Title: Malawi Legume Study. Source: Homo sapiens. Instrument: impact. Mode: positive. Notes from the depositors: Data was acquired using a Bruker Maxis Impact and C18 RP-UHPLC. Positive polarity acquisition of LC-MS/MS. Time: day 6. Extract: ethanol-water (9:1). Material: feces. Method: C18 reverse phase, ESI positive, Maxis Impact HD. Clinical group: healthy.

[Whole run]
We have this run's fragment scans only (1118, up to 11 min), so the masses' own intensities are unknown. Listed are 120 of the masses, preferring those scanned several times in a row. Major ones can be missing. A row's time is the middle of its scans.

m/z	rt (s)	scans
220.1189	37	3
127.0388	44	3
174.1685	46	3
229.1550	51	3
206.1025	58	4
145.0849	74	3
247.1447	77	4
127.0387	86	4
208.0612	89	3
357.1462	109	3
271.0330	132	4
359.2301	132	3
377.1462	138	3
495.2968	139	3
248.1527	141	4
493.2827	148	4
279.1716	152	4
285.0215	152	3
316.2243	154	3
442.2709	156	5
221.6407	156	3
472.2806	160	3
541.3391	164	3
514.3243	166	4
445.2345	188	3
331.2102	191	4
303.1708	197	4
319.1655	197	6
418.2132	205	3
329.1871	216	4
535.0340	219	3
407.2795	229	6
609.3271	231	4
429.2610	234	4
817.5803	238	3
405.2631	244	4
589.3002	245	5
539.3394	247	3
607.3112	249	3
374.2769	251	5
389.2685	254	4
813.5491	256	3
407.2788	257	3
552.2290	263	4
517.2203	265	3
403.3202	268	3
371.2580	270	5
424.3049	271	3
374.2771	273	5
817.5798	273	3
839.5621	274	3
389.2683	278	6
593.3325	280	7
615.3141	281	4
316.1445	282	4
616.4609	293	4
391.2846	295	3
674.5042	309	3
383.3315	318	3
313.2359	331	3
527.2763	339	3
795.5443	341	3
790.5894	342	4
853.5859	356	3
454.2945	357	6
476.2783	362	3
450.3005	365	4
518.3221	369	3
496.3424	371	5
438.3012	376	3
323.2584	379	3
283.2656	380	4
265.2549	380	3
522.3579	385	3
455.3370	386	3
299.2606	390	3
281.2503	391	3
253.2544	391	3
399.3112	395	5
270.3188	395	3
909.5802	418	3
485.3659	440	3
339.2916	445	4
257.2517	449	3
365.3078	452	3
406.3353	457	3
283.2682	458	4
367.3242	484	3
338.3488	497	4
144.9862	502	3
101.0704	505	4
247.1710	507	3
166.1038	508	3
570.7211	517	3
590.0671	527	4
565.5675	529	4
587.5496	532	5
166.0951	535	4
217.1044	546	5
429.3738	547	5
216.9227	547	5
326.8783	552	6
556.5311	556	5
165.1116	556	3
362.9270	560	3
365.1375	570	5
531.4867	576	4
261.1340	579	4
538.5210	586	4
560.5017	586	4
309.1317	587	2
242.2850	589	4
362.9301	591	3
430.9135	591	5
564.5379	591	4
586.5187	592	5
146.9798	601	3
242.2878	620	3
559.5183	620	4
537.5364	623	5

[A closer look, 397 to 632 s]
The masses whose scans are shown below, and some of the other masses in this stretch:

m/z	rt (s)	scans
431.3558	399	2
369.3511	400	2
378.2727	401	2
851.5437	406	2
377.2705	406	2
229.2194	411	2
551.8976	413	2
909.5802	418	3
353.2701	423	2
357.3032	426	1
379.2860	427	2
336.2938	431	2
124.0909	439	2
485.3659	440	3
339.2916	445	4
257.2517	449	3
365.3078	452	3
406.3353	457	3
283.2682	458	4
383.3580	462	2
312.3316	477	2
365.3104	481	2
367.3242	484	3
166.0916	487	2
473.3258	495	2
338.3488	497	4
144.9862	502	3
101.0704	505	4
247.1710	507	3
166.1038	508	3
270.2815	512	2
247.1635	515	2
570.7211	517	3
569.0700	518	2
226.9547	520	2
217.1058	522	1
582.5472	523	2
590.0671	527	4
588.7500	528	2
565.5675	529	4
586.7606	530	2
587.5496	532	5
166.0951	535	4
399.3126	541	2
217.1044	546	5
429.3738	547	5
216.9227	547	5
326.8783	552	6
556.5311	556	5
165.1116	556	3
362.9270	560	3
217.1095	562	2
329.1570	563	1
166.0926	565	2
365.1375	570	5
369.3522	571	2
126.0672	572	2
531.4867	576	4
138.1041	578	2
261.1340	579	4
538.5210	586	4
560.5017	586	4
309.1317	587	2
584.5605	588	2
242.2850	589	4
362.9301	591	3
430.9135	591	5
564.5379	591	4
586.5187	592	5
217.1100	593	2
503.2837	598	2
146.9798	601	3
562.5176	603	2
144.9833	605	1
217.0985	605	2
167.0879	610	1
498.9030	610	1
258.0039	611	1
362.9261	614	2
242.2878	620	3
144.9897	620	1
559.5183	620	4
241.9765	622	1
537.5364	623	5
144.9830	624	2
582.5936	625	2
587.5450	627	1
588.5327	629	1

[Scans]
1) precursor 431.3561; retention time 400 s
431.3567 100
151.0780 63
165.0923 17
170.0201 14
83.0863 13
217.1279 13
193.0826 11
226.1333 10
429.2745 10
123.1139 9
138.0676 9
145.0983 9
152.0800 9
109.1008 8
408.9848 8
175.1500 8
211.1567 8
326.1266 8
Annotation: Tentative composition C28H47O3+. A better scan would help confirm this.

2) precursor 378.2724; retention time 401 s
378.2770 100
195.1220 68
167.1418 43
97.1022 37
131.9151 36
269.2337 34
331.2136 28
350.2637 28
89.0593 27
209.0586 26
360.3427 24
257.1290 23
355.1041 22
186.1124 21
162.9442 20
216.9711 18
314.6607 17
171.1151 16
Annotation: Tentative composition C23H37O4+. The selected precursor is its M+1 isotope peak.

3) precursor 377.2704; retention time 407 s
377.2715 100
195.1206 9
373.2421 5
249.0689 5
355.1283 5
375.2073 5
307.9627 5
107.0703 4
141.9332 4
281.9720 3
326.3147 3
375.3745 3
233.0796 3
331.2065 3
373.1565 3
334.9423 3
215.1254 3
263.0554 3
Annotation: Tentative composition C23H37O4+. A better scan would help confirm this.

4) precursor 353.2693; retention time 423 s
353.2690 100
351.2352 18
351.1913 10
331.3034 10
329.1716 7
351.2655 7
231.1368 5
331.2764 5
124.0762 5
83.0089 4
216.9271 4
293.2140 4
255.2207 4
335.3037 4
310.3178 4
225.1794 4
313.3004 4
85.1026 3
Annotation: Tentative composition C21H37O4+. A better scan would help confirm this.

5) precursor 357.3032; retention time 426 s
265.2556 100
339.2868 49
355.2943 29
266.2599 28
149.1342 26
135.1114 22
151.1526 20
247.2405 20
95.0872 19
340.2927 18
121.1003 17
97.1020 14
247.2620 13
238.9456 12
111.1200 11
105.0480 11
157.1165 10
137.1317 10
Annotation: A weak lead: MG 18:1, C21H40O4, [M+H]+.
Annotated peaks:
95.0872: C7H11+
97.1020: C7H13+
121.1003: C9H13+
137.1317: C10H17+
149.1342: C11H17+
247.2405: C18H31+
265.2556: C18H33O+ (loss of C3H8O3)
339.2868: C21H39O3+ (loss of H2O)

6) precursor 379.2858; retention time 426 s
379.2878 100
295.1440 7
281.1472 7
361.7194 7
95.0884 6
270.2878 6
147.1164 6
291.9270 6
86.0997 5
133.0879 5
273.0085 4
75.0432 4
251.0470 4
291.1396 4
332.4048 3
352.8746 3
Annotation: Elutes with scan 5, and the two masses fit one molecule, C21H40O4, as [M+H]+ there and [M+Na]+ here. Without that clue: Tentative composition C23H39O4+. A better scan would help confirm this.

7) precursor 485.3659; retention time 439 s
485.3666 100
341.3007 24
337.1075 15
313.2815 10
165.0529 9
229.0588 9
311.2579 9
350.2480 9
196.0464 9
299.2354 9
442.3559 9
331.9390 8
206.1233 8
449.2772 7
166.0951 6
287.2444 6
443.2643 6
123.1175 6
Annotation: Tentative composition C31H49O4+. A better scan would help confirm this.

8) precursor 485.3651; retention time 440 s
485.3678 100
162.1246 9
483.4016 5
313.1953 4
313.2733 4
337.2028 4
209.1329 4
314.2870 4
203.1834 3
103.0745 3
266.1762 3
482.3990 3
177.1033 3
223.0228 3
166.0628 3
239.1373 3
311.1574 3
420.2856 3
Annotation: Tentative composition C31H49O4+. A better scan would help confirm this.

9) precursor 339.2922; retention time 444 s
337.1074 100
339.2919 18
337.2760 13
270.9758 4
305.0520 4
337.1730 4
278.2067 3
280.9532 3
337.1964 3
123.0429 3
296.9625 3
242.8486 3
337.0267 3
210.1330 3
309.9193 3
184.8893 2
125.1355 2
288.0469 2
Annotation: Tentative composition C21H39O3+. A better scan would help confirm this. Much of the strong signal is not assigned to this ion.

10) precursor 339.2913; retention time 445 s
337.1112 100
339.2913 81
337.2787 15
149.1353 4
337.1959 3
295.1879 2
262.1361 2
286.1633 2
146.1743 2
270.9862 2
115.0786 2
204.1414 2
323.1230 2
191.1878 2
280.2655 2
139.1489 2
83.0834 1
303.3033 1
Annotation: Tentative composition C21H39O3+. A better scan would help confirm this.

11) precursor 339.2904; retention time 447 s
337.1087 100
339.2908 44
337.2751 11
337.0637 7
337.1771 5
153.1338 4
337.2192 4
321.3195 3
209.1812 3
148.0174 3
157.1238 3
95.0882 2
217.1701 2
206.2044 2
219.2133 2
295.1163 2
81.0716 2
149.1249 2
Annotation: Tentative composition C21H39O3+. A better scan would help confirm this. Much of the strong signal is not assigned to this ion.

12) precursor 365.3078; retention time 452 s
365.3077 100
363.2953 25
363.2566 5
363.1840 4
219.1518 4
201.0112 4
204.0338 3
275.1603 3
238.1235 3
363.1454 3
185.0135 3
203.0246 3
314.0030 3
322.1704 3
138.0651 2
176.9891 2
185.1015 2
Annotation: Tentative composition C23H41O3+. A better scan would help confirm this.

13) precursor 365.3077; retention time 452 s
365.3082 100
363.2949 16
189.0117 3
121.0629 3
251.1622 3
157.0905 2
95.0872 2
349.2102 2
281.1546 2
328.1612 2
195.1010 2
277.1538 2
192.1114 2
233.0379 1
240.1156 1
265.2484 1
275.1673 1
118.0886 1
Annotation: Tentative composition C23H41O3+. A better scan would help confirm this.

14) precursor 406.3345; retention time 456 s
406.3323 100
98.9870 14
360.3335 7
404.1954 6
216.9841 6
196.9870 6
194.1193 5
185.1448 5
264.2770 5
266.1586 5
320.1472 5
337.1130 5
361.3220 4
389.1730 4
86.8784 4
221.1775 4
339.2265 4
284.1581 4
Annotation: Tentative composition C25H44NO3+. A better scan would help confirm this.

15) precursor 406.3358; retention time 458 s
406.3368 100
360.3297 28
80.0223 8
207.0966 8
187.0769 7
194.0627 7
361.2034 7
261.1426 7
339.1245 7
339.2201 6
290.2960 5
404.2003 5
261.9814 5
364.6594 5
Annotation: Tentative composition C25H44NO3+. A better scan would help confirm this.

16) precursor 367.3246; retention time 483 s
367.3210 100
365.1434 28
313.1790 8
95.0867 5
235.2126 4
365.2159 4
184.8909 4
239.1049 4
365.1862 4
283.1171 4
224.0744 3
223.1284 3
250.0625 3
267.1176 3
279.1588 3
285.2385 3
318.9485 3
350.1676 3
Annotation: Tentative composition C23H43O3+. A better scan would help confirm this.

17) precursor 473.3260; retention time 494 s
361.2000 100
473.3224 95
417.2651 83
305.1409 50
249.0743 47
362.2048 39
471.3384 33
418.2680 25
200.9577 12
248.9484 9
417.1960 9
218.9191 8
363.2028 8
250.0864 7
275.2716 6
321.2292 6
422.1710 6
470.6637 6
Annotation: Tentative composition C29H45O5+. A better scan would help confirm this.
Annotated peaks:
249.0743: C13H13O5+
275.2716: C20H35+
305.1409: C17H21O5+
361.2000: C21H29O5+
417.2651: C25H37O5+ (loss of C4H8)
473.3224: precursor
Structure candidates for C29H44O5 [M+H]+, most likely first:
CC(C=O)=CC=COC(=O)CC(C)C1CCC2C3C(O)CC4CC(O)CCC4(C)C3CCC12C: 0.10
none of these: 0.90

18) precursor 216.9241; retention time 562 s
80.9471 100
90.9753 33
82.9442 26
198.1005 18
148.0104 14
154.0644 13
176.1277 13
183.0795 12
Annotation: Reads as salt cluster ion (C2O2ClF3Na3+).

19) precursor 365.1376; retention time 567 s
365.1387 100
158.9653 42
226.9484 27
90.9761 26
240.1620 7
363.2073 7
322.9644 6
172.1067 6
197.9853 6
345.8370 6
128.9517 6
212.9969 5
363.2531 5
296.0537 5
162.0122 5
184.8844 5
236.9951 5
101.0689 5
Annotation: Tentative composition C20H22NaO5+. A better scan would help confirm this.

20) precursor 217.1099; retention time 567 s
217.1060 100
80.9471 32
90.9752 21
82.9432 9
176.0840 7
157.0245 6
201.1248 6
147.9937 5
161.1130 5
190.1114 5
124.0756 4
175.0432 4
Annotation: Likely inorganic or metal-containing ion. A better scan would help confirm this.

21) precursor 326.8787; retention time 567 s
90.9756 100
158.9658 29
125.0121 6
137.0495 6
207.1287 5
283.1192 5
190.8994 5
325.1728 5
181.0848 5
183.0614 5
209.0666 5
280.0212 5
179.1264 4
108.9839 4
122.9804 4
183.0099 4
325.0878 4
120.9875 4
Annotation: Reads as salt cluster ion (C2H6O6Cl2Na4K+).

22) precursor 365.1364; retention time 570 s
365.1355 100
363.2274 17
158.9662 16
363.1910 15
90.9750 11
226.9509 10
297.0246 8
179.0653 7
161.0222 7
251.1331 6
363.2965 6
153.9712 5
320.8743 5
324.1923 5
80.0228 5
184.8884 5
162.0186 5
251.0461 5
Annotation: Tentative composition C20H22NaO5+. A better scan would help confirm this.

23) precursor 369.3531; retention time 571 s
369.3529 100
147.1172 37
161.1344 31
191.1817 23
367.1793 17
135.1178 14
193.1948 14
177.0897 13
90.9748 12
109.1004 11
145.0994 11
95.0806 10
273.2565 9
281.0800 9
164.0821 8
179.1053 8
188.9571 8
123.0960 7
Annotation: Ion formula C27H45+; adduct and structure open. A better scan would help confirm this.

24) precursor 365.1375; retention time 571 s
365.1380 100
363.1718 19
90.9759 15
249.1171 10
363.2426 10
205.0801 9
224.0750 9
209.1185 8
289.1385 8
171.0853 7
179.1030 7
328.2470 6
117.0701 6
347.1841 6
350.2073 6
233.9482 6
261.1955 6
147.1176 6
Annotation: Tentative composition C20H22NaO5+. A better scan would help confirm this.

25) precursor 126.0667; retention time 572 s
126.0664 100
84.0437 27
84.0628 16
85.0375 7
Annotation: Tentative composition C5H8N3O+.
Annotated peaks:
84.0437: C4H6NO+ (loss of CH2N2)
126.0664: precursor
Structure candidates for C5H7N3O [M+H]+, most likely first:
2-amino-4-hydroxy-6-methylpyrimidine, Cc1cc(O)nc(N)n1: 0.37
none of these: 0.63

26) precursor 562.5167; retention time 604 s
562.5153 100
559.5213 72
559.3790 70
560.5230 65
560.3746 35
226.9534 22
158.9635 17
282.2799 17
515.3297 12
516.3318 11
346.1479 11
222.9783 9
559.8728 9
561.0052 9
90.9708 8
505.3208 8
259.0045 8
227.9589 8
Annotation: Ion formula C36H68NO3+; adduct and structure open. A better scan would help confirm this.

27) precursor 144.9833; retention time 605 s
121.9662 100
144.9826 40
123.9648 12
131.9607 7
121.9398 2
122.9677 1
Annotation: Tentative composition C5H2N2NaS+. A better scan would help confirm this. Much of the strong signal is not assigned to this ion.

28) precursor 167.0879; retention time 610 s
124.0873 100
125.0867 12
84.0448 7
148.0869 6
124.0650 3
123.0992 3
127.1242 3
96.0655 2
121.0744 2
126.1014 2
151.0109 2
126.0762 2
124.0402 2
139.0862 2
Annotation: Tentative composition C9H12NO2+. The selected precursor is its M+1 isotope peak.

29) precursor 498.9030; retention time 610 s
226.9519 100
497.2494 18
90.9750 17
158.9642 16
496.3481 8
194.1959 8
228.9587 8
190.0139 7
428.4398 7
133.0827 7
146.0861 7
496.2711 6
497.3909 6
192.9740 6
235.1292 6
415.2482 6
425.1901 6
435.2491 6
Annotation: Likely salt cluster ion. A better scan would help confirm this.

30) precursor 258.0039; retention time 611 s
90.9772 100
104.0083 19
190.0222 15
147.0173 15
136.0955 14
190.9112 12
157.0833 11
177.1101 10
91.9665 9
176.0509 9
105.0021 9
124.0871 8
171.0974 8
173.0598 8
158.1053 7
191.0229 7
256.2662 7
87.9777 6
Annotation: Likely inorganic or metal-containing ion. A better scan would help confirm this.

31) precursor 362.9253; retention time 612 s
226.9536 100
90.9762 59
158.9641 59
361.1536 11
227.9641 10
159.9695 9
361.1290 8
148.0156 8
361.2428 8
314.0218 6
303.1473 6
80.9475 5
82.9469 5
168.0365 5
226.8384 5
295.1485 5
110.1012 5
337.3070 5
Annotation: Likely salt cluster ion.

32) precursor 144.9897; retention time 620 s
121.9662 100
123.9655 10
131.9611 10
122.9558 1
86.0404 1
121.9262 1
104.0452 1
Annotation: Likely inorganic or metal-containing ion.

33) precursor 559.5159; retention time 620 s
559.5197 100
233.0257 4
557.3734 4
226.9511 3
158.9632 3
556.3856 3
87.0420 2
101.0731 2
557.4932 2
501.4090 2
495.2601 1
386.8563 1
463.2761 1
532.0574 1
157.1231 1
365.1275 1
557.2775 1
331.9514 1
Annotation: Tentative composition C34H68N2NaO2+. Another ion of the same compound would help confirm this.

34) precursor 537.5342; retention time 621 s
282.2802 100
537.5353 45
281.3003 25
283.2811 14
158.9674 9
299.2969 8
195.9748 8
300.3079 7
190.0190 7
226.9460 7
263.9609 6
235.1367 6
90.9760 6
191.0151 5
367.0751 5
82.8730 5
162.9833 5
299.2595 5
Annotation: [M+H]+ of C34H68N2O2; a weak lead is N-[2-(hexadecanoylamino)ethyl]hexadecanamide, CCCCCCCCCCCCCCCC(=O)NCCNC(=O)CCCCCCCCCCCCCCC or something close to it. Class: Fatty Acyls. A better scan would help confirm this.
Annotated peaks:
282.2802: C18H36NO+
299.2969: C19H39O2+
537.5353: precursor

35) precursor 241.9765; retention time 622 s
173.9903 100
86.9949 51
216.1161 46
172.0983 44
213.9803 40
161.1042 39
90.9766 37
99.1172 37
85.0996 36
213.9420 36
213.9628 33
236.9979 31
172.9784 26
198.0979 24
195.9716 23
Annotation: Tentative composition C10H6KNO2P+. A better scan would help confirm this.

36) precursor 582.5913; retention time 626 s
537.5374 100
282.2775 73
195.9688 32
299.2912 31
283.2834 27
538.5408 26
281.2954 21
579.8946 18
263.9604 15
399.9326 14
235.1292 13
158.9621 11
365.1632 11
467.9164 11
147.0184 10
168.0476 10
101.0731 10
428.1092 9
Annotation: [M+NH4]+ of C36H72N2O2; a weak lead is N-[2-(hexadecanoylamino)ethyl]octadecanamide, CCCCCCCCCCCCCCCCCC(=O)NCCNC(=O)CCCCCCCCCCCCCCC or something close to it. A better scan would help confirm this.
Annotated peaks:
281.2954: C18H37N2+
282.2775: C18H36NO+
299.2912: C19H39O2+
537.5374: C34H69N2O2+ (loss of C2H7N)

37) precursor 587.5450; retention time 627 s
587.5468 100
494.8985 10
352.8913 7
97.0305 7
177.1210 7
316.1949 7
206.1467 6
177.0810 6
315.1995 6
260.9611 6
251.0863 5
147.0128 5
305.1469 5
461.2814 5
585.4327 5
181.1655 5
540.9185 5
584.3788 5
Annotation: Comes out with scan 36, and together they fit one molecule, C36H72N2O2, as [M+NH4]+ there and [M+Na]+ here. That would make the ion C36H72N2NaO2+.

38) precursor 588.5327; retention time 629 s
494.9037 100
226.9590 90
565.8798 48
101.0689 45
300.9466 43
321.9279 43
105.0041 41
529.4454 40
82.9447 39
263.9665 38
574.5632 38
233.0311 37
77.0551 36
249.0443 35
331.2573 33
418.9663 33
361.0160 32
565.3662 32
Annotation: Tentative composition C38H70NO3+. A better scan would help confirm this.

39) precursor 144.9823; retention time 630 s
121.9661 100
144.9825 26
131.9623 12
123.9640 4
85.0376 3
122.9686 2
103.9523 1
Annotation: Tentative composition C5H2N2NaS+. A better scan would help confirm this. Much of the strong signal is not assigned to this ion.

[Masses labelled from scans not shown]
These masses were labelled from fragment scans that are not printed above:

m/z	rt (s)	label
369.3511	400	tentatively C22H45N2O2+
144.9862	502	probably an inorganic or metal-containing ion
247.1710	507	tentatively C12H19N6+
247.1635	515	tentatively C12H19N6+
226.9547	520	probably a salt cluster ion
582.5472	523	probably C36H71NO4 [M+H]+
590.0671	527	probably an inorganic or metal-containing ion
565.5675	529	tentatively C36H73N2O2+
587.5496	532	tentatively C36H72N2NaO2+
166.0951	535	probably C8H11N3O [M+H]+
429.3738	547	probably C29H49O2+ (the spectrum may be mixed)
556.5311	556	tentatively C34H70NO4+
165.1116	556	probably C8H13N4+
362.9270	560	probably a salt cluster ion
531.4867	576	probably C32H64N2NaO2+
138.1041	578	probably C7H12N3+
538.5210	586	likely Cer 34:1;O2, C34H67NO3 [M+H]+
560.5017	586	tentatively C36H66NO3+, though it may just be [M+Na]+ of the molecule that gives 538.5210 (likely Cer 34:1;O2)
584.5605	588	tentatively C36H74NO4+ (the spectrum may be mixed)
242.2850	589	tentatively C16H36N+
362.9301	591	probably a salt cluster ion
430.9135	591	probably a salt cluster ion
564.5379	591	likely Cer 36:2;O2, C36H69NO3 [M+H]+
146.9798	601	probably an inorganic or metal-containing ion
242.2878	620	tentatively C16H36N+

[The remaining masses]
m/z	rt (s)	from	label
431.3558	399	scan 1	tentatively C28H47O3+
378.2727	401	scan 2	perhaps an isotope peak of C23H37O4+
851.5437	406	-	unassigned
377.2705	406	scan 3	tentatively C23H37O4+
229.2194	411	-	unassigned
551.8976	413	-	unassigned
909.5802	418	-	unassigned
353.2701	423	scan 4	tentatively C21H37O4+
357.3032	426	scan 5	tentatively MG 18:1, C21H40O4 [M+H]+
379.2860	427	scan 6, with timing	tentatively C23H39O4+, though it may just be [M+Na]+ of the molecule that gives 357.3032 (tentatively MG 18:1)
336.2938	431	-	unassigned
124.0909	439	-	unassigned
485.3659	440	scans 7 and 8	tentatively C31H49O4+
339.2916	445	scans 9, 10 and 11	tentatively C21H39O3+ (the spectrum may be mixed)
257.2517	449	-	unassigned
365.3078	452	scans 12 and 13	tentatively C23H41O3+
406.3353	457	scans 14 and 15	tentatively C25H44NO3+
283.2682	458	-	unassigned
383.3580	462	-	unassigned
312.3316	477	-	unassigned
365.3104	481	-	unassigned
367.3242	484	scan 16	tentatively C23H43O3+
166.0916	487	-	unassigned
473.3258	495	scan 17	tentatively C29H45O5+
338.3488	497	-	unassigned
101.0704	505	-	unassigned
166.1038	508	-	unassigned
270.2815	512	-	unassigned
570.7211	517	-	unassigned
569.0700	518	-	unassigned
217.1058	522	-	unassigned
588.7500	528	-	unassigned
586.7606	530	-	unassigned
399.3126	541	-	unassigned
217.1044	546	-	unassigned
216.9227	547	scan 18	probably a salt cluster ion
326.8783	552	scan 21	probably a salt cluster ion
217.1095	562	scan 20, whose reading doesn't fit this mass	unassigned
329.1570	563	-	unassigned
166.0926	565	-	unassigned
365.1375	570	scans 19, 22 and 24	tentatively C20H22NaO5+
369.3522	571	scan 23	probably C27H45+
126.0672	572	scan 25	tentatively C5H8N3O+
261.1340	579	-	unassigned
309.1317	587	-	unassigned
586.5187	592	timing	probably [M+Na]+ of the molecule that gives 564.5379 (likely Cer 36:2;O2)
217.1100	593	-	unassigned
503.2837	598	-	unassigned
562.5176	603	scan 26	probably C36H68NO3+
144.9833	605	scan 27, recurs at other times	tentatively C5H2N2NaS+ (the spectrum may be mixed) (perhaps background, or a peak's tail)
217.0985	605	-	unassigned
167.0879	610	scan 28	perhaps an isotope peak of C9H12NO2+
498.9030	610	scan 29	probably a salt cluster ion
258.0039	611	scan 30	probably an inorganic or metal-containing ion
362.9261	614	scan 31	probably a salt cluster ion
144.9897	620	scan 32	probably an inorganic or metal-containing ion
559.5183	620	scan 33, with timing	probably [M+Na]+ of the molecule that gives 537.5364 (tentatively N-[2-(hexadecanoylamino)ethyl]hexadecanamide or an isomer), usually a lab contaminant
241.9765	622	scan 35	tentatively C10H6KNO2P+
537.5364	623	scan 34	tentatively N-[2-(hexadecanoylamino)ethyl]hexadecanamide or an isomer, C34H68N2O2 [M+H]+, usually a lab contaminant
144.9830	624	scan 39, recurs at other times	tentatively C5H2N2NaS+ (the spectrum may be mixed) (perhaps background, or a peak's tail)
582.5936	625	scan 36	tentatively N-[2-(hexadecanoylamino)ethyl]octadecanamide or an isomer, C36H72N2O2 [M+NH4]+, usually a lab contaminant
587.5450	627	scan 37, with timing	probably [M+Na]+ of the molecule that gives 582.5936 (tentatively N-[2-(hexadecanoylamino)ethyl]octadecanamide or an isomer), usually a lab contaminant
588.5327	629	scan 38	tentatively C38H70NO3+

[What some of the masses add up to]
- At 591 s, 2 masses probably come from one molecule, likely Cer 36:2;O2 (C36H69NO3): 564.5379 [M+H]+ and 586.5187 [M+Na]+.
- At 623 s, 2 masses probably come from one molecule, tentatively N-[2-(hexadecanoylamino)ethyl]hexadecanamide or an isomer (C34H68N2O2), usually a lab contaminant: 537.5364 [M+H]+ and 559.5183 [M+Na]+.
- At 625 s, 2 masses probably come from one molecule, tentatively N-[2-(hexadecanoylamino)ethyl]octadecanamide or an isomer (C36H72N2O2), usually a lab contaminant: 582.5936 [M+NH4]+ and 587.5450 [M+Na]+.